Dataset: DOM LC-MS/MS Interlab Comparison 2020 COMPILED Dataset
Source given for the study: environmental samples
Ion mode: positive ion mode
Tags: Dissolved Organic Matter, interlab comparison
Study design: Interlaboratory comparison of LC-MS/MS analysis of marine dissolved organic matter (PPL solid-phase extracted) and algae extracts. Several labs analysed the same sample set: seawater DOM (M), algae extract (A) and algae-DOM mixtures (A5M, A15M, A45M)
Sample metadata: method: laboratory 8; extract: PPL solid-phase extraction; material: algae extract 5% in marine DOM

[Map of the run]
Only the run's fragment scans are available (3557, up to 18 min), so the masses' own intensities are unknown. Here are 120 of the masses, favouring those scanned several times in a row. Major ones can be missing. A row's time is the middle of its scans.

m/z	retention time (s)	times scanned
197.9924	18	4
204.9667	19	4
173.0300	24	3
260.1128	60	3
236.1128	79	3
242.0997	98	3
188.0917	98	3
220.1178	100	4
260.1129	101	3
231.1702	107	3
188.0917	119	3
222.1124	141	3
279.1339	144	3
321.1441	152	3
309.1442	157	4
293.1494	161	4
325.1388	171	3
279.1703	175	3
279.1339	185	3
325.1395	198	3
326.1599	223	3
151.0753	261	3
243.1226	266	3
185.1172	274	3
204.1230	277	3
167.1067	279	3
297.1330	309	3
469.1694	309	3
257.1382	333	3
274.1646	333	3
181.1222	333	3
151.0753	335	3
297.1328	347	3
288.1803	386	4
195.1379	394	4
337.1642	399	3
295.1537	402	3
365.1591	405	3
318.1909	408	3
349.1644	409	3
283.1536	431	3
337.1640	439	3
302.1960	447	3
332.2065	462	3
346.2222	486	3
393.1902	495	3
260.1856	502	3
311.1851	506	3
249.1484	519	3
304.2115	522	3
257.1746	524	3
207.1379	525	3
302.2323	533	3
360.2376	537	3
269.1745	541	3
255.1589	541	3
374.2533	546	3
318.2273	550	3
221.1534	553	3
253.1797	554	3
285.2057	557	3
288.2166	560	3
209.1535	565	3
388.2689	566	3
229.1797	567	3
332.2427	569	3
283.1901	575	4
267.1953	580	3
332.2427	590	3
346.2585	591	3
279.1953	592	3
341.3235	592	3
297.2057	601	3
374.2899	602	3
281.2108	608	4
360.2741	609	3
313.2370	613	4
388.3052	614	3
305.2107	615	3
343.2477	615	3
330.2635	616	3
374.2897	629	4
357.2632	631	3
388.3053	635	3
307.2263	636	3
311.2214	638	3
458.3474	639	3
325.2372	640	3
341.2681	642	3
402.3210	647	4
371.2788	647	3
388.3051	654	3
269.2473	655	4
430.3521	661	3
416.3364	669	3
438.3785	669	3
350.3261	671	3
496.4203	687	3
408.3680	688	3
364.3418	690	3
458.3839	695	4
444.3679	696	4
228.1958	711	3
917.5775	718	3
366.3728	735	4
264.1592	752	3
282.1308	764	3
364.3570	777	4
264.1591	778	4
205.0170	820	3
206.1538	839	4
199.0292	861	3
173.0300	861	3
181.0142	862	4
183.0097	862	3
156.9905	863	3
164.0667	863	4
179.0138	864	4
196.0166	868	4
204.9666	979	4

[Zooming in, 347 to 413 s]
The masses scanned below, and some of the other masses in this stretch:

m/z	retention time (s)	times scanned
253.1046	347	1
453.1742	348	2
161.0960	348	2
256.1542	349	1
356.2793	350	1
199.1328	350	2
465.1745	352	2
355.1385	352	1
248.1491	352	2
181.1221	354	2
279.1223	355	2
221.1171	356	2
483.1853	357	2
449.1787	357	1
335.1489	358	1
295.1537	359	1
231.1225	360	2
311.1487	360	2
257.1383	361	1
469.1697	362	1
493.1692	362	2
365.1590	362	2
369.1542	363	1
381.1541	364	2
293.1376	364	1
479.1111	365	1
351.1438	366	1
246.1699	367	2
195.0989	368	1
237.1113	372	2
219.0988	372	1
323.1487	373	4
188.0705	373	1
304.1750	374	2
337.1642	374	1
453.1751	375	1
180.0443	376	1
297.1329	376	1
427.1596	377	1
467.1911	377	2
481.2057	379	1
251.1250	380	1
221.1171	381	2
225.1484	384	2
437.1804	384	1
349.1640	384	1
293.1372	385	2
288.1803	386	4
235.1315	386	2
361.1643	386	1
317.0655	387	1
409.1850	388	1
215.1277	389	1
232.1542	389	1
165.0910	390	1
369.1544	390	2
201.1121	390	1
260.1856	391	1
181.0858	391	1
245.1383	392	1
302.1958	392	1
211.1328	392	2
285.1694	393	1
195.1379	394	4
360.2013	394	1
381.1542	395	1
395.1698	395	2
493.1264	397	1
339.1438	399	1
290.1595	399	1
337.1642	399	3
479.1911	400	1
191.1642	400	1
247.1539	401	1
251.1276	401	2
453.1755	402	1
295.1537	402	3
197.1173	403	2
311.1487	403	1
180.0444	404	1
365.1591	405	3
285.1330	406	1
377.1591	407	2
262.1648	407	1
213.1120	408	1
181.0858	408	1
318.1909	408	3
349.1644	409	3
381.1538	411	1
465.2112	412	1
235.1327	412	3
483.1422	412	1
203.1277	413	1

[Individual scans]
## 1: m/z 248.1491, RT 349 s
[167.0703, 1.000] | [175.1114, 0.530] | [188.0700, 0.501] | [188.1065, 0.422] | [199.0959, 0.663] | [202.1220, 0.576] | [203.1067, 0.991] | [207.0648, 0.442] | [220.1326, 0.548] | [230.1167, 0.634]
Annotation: Ion formula C11H22NO5+; adduct and structure open.

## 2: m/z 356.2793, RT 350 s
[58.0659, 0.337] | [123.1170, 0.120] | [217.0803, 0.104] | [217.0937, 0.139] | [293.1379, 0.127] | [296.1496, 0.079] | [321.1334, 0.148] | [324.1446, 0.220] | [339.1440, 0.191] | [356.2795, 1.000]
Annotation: Ion formula C20H38NO4+; adduct and structure open.

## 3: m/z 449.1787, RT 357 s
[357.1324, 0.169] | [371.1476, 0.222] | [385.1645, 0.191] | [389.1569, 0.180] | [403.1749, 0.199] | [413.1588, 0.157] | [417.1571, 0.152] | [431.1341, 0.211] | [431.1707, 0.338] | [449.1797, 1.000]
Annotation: Ion C23H29O9+, likely [M+H]+ of C23H28O9; structure open. Estimated probability 0.78.
Fragment ions:
  385.1645: C22H25O6+ loss of CH2O2 + H2O
  403.1749: C22H27O7+ loss of CH2O2
  431.1707: C23H27O8+ loss of H2O
  449.1797: precursor

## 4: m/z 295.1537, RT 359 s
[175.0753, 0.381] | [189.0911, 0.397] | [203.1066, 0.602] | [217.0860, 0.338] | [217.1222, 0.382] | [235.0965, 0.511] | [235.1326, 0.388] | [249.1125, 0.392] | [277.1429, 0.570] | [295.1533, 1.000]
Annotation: Ion C16H23O5+, likely [M+H]+ of C16H22O5; structure open. Estimated probability 0.86.
Fragment ions:
  175.0753: C11H11O2+ loss of C5H12O3
  189.0911: C12H13O2+ loss of C4H10O3
  203.1066: C13H15O2+ loss of C3H8O3
  217.0860: C13H13O3+
  217.1222: C14H17O2+ loss of C2H6O3
  235.0965: C13H15O4+ loss of C3H8O
  235.1326: C14H19O3+ loss of C2H4O2
  249.1125: C14H17O4+ loss of C2H6O
  295.1533: precursor

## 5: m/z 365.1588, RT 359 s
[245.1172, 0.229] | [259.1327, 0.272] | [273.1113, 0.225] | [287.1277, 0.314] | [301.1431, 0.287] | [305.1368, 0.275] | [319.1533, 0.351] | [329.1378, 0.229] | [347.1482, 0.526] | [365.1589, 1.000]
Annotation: Ion C19H25O7+, likely [M+H]+ of C19H24O7; structure open. Estimated probability 0.95.
Fragment ions:
  245.1172: C15H17O3+ loss of C4H8O4
  259.1327: C16H19O3+ loss of C3H6O4
  287.1277: C17H19O4+ loss of C2H6O3
  301.1431: C18H21O4+ loss of CH2O2 + H2O
  365.1589: precursor

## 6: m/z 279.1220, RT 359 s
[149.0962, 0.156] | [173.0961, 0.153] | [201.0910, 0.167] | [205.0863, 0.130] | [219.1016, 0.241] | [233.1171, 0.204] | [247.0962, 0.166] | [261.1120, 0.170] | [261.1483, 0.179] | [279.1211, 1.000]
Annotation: Precursor loses H2O to 261.1120, CH4O to 247.0962, CH2O2 to 233.1171, C2H4O2 to 219.1016. Fragments with one fitting formula: 149.0962 C10H13O+. No confident formula. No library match.

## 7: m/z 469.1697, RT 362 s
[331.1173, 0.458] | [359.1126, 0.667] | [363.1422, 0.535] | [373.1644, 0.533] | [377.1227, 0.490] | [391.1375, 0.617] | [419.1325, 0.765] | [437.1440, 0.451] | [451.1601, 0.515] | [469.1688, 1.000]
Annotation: Tentative composition C22H29O11+. Estimated probability 0.75.
Fragment ions:
  331.1173: C18H19O6+ loss of C4H10O5
  359.1126: C19H19O7+
  373.1644: C21H25O6+ loss of CH4O5
  377.1227: C19H21O8+ loss of C3H8O3
  437.1440: C21H25O10+ loss of CH4O
  451.1601: C22H27O10+ loss of H2O
  469.1688: precursor

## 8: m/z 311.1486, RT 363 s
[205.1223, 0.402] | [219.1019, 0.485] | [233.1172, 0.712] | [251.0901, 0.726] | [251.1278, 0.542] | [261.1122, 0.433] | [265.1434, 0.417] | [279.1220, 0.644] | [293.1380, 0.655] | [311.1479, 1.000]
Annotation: Ion C16H23O6+, likely [M+H]+ of C16H22O6; structure open. Estimated probability 0.91.
Fragment ions:
  205.1223: C13H17O2+ loss of C3H6O4
  219.1019: C13H15O3+ loss of C3H8O3
  233.1172: C14H17O3+ loss of C2H6O3
  251.1278: C14H19O4+ loss of C2H4O2
  261.1122: C15H17O4+
  265.1434: C15H21O4+ loss of CH2O2
  293.1380: C16H21O5+ loss of H2O
  311.1479: precursor

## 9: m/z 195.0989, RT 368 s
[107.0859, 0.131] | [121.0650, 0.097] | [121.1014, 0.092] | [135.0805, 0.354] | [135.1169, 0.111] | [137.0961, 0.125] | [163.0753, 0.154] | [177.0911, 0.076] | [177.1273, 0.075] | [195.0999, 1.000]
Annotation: Ion C9H16NaO3+, likely [M+Na]+ of C9H16O3; structure open. This ion alone may not settle the call. Estimated probability 0.89.
Fragment ions:
  107.0859: C8H11+
  121.0650: C8H9O+
  121.1014: C9H13+
  135.0805: C9H11O+
  137.0961: C9H13O+
  195.0999: precursor

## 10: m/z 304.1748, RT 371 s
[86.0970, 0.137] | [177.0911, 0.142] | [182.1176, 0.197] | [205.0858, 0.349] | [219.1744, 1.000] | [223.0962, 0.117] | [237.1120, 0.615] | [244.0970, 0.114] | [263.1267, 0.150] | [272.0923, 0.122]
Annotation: Tentative composition C14H26NO6+. Estimated probability 0.54.
Fragment ions:
  86.0970: C5H12N+
  177.0911: C11H13O2+
  182.1176: C10H16NO2+ loss of C4H10O4
  205.0858: C12H13O3+
  223.0962: C12H15O4+
  237.1120: C13H17O4+
Chance of each structure for C14H22O6 [M+NH4]+:
  CCC(C)(C(=O)CC1C(=O)OC(C)(O)C1C)C(=O)OC: 0.10
  none of these: 0.90

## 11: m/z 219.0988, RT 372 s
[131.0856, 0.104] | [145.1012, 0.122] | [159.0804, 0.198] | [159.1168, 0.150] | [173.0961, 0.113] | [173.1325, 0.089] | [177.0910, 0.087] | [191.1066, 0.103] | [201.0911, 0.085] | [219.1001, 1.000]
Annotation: Ion C11H16NaO3+, likely [M+Na]+ of C11H16O3; structure open. Estimated probability 0.76.
Fragment ions:
  131.0856: C10H11+
  145.1012: C11H13+
  159.0804: C11H11O+
  177.0910: C11H13O2+
  219.1001: precursor

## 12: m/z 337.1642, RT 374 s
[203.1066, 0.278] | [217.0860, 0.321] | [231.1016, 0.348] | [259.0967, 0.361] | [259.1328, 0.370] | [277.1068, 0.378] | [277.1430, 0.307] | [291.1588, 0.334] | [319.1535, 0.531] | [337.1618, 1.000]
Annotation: Precursor loses H2O to 319.1535, CH2O2 to 291.1588, C2H4O2 to 277.1430. No confident formula. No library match.

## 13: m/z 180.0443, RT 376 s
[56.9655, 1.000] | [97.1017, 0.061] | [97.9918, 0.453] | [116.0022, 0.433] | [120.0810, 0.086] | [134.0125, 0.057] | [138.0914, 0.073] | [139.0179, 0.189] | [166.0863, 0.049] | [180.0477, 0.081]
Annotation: Likely calcium adduct ion: CaC6H10N3O+. Estimated probability 0.90.

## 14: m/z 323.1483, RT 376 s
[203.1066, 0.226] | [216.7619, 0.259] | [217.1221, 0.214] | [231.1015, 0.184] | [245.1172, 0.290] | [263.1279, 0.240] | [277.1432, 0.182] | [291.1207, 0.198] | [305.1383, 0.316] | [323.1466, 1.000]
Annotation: Precursor loses H2O to 305.1383, CH2O2 to 277.1432, C2H4O2 to 263.1279. No confident formula. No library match.

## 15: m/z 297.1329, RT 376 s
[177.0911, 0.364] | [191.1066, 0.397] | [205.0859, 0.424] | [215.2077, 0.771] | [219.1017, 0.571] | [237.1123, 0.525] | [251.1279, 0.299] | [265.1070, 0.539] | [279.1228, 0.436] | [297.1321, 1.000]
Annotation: Precursor loses H2O to 279.1228, CH4O to 265.1070, CH2O2 to 251.1279, C2H4O2 to 237.1123. No confident formula. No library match.

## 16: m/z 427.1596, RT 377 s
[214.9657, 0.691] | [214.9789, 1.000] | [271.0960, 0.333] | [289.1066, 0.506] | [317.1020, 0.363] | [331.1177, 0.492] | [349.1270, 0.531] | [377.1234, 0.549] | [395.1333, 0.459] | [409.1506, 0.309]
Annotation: Ion C20H27O10+, likely [M+H]+ of C20H26O10; structure open. Estimated probability 0.93.
Fragment ions:
  317.1020: C17H17O6+
  331.1177: C18H19O6+
  377.1234: C19H21O8+
  395.1333: C19H23O9+ loss of CH4O
  409.1506: C20H25O9+ loss of H2O

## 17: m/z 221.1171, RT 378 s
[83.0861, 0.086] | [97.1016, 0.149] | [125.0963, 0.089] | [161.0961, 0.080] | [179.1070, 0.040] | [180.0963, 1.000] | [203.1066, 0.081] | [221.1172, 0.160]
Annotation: Ion formula C13H17O3+; adduct and structure open. Much of the strong signal is not assigned to this ion.

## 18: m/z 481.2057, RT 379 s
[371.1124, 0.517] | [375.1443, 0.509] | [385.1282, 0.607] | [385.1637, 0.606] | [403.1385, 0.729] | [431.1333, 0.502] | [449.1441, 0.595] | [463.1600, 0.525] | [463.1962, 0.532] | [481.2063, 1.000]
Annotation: Ion C24H33O10+, likely [M+H]+ of C24H32O10; structure open. Estimated probability 0.81.
Fragment ions:
  375.1443: C20H23O7+ loss of C4H10O3
  385.1282: C21H21O7+
  403.1385: C21H23O8+
  463.1962: C24H31O9+ loss of H2O
  481.2063: precursor

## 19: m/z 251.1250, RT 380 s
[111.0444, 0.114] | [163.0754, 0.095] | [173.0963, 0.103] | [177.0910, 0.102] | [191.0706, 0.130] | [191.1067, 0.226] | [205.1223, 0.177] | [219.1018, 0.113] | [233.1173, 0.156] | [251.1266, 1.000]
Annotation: Ion C12H20NaO4+, likely [M+Na]+ of C12H20O4; structure open. Estimated probability 0.86.
Fragment ions:
  111.0444: C6H7O2+ loss of C6H13NaO2
  163.0754: C10H11O2+
  173.0963: C12H13O+
  177.0910: C11H13O2+
  191.1067: C12H15O2+
  251.1266: precursor

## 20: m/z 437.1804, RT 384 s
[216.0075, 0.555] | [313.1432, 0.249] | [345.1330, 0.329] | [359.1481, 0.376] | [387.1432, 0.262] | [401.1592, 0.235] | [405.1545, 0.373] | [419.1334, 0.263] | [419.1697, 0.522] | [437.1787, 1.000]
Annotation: Precursor loses CH4O to 405.1545. No confident formula. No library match.

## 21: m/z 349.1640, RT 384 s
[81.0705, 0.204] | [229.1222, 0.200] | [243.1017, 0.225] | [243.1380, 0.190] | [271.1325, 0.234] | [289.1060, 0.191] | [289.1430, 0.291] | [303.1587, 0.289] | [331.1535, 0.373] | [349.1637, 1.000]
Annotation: Ion C19H25O6+, likely [M+H]+ of C19H24O6; structure open. Estimated probability 0.72.
Fragment ions:
  81.0705: C6H9+
  229.1222: C15H17O2+ loss of C4H8O4
  243.1017: C15H15O3+ loss of C4H10O3
  243.1380: C16H19O2+ loss of C3H6O4
  271.1325: C17H19O3+ loss of C2H6O3
  289.1430: C17H21O4+ loss of C2H4O2
  303.1587: C18H23O4+ loss of CH2O2
  349.1637: precursor

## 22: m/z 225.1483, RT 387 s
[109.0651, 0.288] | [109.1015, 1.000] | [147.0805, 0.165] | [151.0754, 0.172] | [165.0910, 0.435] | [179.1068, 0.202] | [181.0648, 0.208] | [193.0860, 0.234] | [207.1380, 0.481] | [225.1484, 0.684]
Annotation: Ion formula C13H21O3+; adduct and structure open. Estimated probability 1.00.
Fragment ions:
  109.0651: C7H9O+ loss of C6H12O2
  109.1015: C8H13+ loss of C5H8O3
  147.0805: C10H11O+
  151.0754: C9H11O2+ loss of C4H10O
  165.0910: C10H13O2+ loss of C3H8O
  179.1068: C11H15O2+ loss of C2H6O
  207.1380: C13H19O2+ loss of H2O
  225.1484: precursor

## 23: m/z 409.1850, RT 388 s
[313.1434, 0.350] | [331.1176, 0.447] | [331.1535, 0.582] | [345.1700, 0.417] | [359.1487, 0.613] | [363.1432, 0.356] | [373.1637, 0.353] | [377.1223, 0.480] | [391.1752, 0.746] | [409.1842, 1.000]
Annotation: Precursor loses H2O to 391.1752, C2H6O to 363.1432, CH2O2 + H2O to 345.1700. No confident formula. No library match.

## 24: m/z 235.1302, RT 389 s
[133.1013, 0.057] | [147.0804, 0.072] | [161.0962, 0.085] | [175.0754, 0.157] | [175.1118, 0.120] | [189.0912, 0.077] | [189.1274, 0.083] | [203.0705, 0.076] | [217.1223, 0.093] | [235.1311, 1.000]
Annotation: Ion C12H20NaO3+, likely [M+Na]+ of C12H20O3; structure open. A better scan would help confirm this. Estimated probability 0.81.
Fragment ions:
  133.1013: C10H13+
  147.0804: C10H11O+
  161.0962: C11H13O+
  175.1118: C12H15O+
  235.1311: precursor

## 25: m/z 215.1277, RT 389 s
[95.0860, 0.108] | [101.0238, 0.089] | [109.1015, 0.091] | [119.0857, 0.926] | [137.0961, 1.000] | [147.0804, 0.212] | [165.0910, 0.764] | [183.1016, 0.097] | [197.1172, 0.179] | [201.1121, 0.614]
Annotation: Ion formula C11H19O4+; adduct and structure open. Estimated probability 1.00.
Fragment ions:
  95.0860: C7H11+ loss of C4H8O4
  101.0238: C4H5O3+ loss of C7H14O
  109.1015: C8H13+ loss of C3H6O4
  119.0857: C9H11+
  137.0961: C9H13O+ loss of C2H6O3
  147.0804: C10H11O+
  165.0910: C10H13O2+
  183.1016: C10H15O3+ loss of CH4O
  197.1172: C11H17O3+ loss of H2O
  201.1121: C10H17O4+ loss of CH2

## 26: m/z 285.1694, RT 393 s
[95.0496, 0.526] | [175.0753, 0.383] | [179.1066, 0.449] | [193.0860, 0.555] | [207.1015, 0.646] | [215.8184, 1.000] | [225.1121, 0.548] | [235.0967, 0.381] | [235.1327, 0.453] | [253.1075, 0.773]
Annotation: Ion C15H25O5+, likely [M+H]+ of C15H24O5; structure open. Estimated probability 0.87.
Fragment ions:
  95.0496: C6H7O+ loss of C9H18O4
  179.1066: C11H15O2+ loss of C4H10O3
  207.1015: C12H15O3+
  225.1121: C12H17O4+ loss of C3H8O
  235.1327: C14H19O3+

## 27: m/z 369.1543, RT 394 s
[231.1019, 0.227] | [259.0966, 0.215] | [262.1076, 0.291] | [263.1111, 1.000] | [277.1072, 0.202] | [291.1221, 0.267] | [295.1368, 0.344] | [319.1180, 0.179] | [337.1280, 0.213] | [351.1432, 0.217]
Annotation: Ion C18H25O8+, likely [M+H]+ of C18H24O8; structure open.

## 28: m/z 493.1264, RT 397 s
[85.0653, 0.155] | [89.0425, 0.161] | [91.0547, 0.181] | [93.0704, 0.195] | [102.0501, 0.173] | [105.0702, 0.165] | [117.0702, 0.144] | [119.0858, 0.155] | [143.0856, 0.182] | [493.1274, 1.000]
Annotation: Fragments with one fitting formula: 143.0856 C11H11+, 119.0858 C9H11+, 117.0702 C9H9+, 105.0702 C8H9+, 93.0704 C7H9+, 91.0547 C7H7+, 85.0653 C5H9O+. Commonly read as 91.0547 (benzyl or tropylium), though other structures fit. Tentative formulas, best first: C22H25N2O9S+ 0.09. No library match.

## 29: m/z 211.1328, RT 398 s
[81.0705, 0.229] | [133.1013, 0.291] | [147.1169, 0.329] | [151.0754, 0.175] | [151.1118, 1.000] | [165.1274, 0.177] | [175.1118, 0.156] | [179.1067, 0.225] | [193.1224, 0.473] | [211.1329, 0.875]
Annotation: Ion formula C12H19O3+; adduct and structure open. Estimated probability 1.00.
Fragment ions:
  81.0705: C6H9+ loss of C6H10O3
  133.1013: C10H13+ loss of C2H6O3
  147.1169: C11H15+ loss of CH2O2 + H2O
  151.0754: C9H11O2+ loss of C3H8O
  151.1118: C10H15O+ loss of C2H4O2
  165.1274: C11H17O+ loss of CH2O2
  175.1118: C12H15O+ loss of 2 H2O
  179.1067: C11H15O2+ loss of CH4O
  193.1224: C12H17O2+ loss of H2O
  211.1329: precursor

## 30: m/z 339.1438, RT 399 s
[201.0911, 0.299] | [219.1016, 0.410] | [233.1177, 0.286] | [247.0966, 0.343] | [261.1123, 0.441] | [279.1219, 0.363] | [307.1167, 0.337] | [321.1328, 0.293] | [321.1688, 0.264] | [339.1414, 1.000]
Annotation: No confident formula. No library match.

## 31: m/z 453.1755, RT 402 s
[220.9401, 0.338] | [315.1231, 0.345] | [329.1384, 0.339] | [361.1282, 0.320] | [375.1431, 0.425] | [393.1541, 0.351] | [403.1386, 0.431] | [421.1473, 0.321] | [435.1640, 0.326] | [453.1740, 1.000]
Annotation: Ion C22H29O10+, likely [M+H]+ of C22H28O10; structure open. Estimated probability 0.82.
Fragment ions:
  315.1231: C18H19O5+ loss of C4H10O5
  329.1384: C19H21O5+ loss of C3H8O5
  361.1282: C19H21O7+ loss of C3H8O3
  393.1541: C20H25O8+ loss of C2H4O2
  403.1386: C21H23O8+
  453.1740: precursor

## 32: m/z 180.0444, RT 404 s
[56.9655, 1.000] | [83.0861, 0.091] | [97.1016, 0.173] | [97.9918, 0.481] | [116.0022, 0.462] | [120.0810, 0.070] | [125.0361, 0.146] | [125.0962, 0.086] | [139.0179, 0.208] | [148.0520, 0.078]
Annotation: Likely calcium adduct ion: CaC6H10N3O+. Estimated probability 0.90.

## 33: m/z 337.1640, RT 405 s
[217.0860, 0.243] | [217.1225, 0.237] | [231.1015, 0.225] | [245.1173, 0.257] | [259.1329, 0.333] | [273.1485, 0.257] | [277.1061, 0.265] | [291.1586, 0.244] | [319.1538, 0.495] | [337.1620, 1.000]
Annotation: Precursor loses H2O to 319.1538, CH2O2 to 291.1586, CH2O2 + H2O to 273.1485. No confident formula. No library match.

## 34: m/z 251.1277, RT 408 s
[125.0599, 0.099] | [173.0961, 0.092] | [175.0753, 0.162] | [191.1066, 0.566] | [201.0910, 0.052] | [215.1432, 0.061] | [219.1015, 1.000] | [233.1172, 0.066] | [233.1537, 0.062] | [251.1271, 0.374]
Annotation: Ion formula C14H19O4+; adduct and structure open. Estimated probability 1.00.
Fragment ions:
  125.0599: C7H9O2+ loss of C7H10O2
  173.0961: C12H13O+ loss of C2H6O3
  175.0753: C11H11O2+ loss of C3H8O2
  191.1066: C12H15O2+ loss of C2H4O2
  201.0910: C13H13O2+
  219.1015: C13H15O3+ loss of CH4O
  233.1172: C14H17O3+ loss of H2O
  251.1271: precursor

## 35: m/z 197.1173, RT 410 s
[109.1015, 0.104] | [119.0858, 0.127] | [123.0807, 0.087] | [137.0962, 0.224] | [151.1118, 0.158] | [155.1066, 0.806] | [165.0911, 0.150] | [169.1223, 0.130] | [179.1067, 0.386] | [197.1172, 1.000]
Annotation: Ion formula C11H17O3+; adduct and structure open. Estimated probability 1.00.
Fragment ions:
  109.1015: C8H13+ loss of C3H4O3
  119.0858: C9H11+ loss of C2H6O3
  123.0807: C8H11O+ loss of C3H6O2
  137.0962: C9H13O+ loss of C2H4O2
  151.1118: C10H15O+ loss of CH2O2
  155.1066: C9H15O2+ loss of C2H2O
  165.0911: C10H13O2+ loss of CH4O
  169.1223: C10H17O2+ loss of CO
  179.1067: C11H15O2+ loss of H2O
  197.1172: precursor

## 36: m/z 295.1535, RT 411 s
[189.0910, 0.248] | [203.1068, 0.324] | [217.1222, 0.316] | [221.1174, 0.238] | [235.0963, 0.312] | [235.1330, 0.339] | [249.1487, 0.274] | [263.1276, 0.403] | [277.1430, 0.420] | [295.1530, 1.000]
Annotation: Ion C16H23O5+, likely [M+H]+ of C16H22O5; structure open. Estimated probability 0.87.
Fragment ions:
  189.0910: C12H13O2+ loss of C4H10O3
  203.1068: C13H15O2+ loss of C3H8O3
  217.1222: C14H17O2+ loss of C2H6O3
  221.1174: C13H17O3+ loss of C3H6O2
  235.0963: C13H15O4+ loss of C3H8O
  235.1330: C14H19O3+ loss of C2H4O2
  249.1487: C15H21O3+ loss of CH2O2
  263.1276: C15H19O4+ loss of CH4O
  295.1530: precursor

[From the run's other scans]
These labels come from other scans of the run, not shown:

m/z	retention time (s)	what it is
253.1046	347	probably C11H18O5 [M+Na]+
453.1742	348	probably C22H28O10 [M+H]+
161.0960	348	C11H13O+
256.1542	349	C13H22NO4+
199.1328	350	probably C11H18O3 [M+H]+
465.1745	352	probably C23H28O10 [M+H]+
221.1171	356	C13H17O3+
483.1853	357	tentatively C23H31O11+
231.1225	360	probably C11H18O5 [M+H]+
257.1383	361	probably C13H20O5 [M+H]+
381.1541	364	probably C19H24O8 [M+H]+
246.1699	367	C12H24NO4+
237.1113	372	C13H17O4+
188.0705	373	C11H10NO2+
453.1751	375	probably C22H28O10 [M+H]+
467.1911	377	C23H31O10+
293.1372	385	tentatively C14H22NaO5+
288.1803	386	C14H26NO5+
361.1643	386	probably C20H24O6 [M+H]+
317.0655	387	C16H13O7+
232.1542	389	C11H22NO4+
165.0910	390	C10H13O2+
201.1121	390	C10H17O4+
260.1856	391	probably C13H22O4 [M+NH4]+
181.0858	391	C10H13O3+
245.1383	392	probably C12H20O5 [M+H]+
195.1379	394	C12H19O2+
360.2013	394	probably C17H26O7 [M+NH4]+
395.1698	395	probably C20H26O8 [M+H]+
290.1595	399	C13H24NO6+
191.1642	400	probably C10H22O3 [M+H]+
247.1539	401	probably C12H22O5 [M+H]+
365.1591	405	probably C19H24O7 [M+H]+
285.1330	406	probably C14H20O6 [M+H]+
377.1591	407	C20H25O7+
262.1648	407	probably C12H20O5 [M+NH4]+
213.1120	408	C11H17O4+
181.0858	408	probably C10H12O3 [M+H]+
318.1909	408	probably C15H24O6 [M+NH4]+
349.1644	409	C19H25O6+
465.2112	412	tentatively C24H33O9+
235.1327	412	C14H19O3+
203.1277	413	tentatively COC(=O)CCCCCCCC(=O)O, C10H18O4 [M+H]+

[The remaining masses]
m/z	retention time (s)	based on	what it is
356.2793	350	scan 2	probably C20H38NO4+
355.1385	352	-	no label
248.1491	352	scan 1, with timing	probably [M+NH4]+ of the molecule that gives 253.1046 (C11H18O5)
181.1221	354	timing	probably [M+H-H2O]+ of the molecule that gives 199.1328 (C11H18O3)
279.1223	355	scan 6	no label
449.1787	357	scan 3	probably C23H28O9 [M+H]+
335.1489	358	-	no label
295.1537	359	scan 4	probably C16H22O5 [M+H]+
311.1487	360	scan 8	probably C16H22O6 [M+H]+
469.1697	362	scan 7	tentatively C22H29O11+
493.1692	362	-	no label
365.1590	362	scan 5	probably C19H24O7 [M+H]+
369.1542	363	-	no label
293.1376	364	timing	probably [M+H-H2O]+ of the molecule that gives 311.1487 (C16H22O6)
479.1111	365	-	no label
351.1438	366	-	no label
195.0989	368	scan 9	probably C9H16O3 [M+Na]+
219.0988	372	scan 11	probably C11H16O3 [M+Na]+
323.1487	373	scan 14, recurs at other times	no label (perhaps background, or a peak's tail)
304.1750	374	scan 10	tentatively C14H26NO6+
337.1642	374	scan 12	no label
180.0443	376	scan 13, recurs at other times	probably a calcium adduct ion (perhaps background, or a peak's tail)
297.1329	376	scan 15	no label
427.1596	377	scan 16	probably C20H26O10 [M+H]+
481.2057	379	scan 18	probably C24H32O10 [M+H]+
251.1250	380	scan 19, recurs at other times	probably C12H20O4 [M+Na]+ (perhaps background, or a peak's tail)
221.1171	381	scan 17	probably C13H17O3+ (the spectrum may be mixed)
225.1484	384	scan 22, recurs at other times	C13H21O3+ (perhaps background, or a peak's tail)
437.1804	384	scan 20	no label
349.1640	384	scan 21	probably C19H24O6 [M+H]+
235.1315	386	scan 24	probably C12H20O3 [M+Na]+
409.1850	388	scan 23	no label
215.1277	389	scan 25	C11H19O4+
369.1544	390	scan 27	probably C18H24O8 [M+H]+
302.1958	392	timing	probably [M+NH4]+ of the molecule that gives 285.1694 (C15H24O5)
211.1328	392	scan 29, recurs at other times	C12H19O3+ (perhaps background, or a peak's tail)
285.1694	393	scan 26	probably C15H24O5 [M+H]+
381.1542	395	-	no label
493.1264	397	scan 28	no label
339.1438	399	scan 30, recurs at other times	no label (perhaps background, or a peak's tail)
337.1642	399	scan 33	no label
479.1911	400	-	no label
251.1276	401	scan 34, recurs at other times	C14H19O4+ (perhaps background, or a peak's tail)
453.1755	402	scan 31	probably C22H28O10 [M+H]+
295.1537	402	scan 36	probably C16H22O5 [M+H]+
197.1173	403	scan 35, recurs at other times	C11H17O3+ (perhaps background, or a peak's tail)
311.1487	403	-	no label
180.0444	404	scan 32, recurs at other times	probably a calcium adduct ion (perhaps background, or a peak's tail)
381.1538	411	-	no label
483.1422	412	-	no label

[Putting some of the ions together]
- At 347 s, 2 masses probably come from one molecule, C11H18O5: 253.1046 [M+Na]+ and 248.1491 [M+NH4]+.
- At 350 s, 2 masses probably come from one molecule, C11H18O3: 199.1328 [M+H]+ and 181.1221 [M+H-H2O]+.
- At 360 s, 2 masses probably come from one molecule, C16H22O6: 311.1487 [M+H]+ and 293.1376 [M+H-H2O]+.
- At 393 s, 2 masses probably come from one molecule, C15H24O5: 285.1694 [M+H]+ and 302.1958 [M+NH4]+.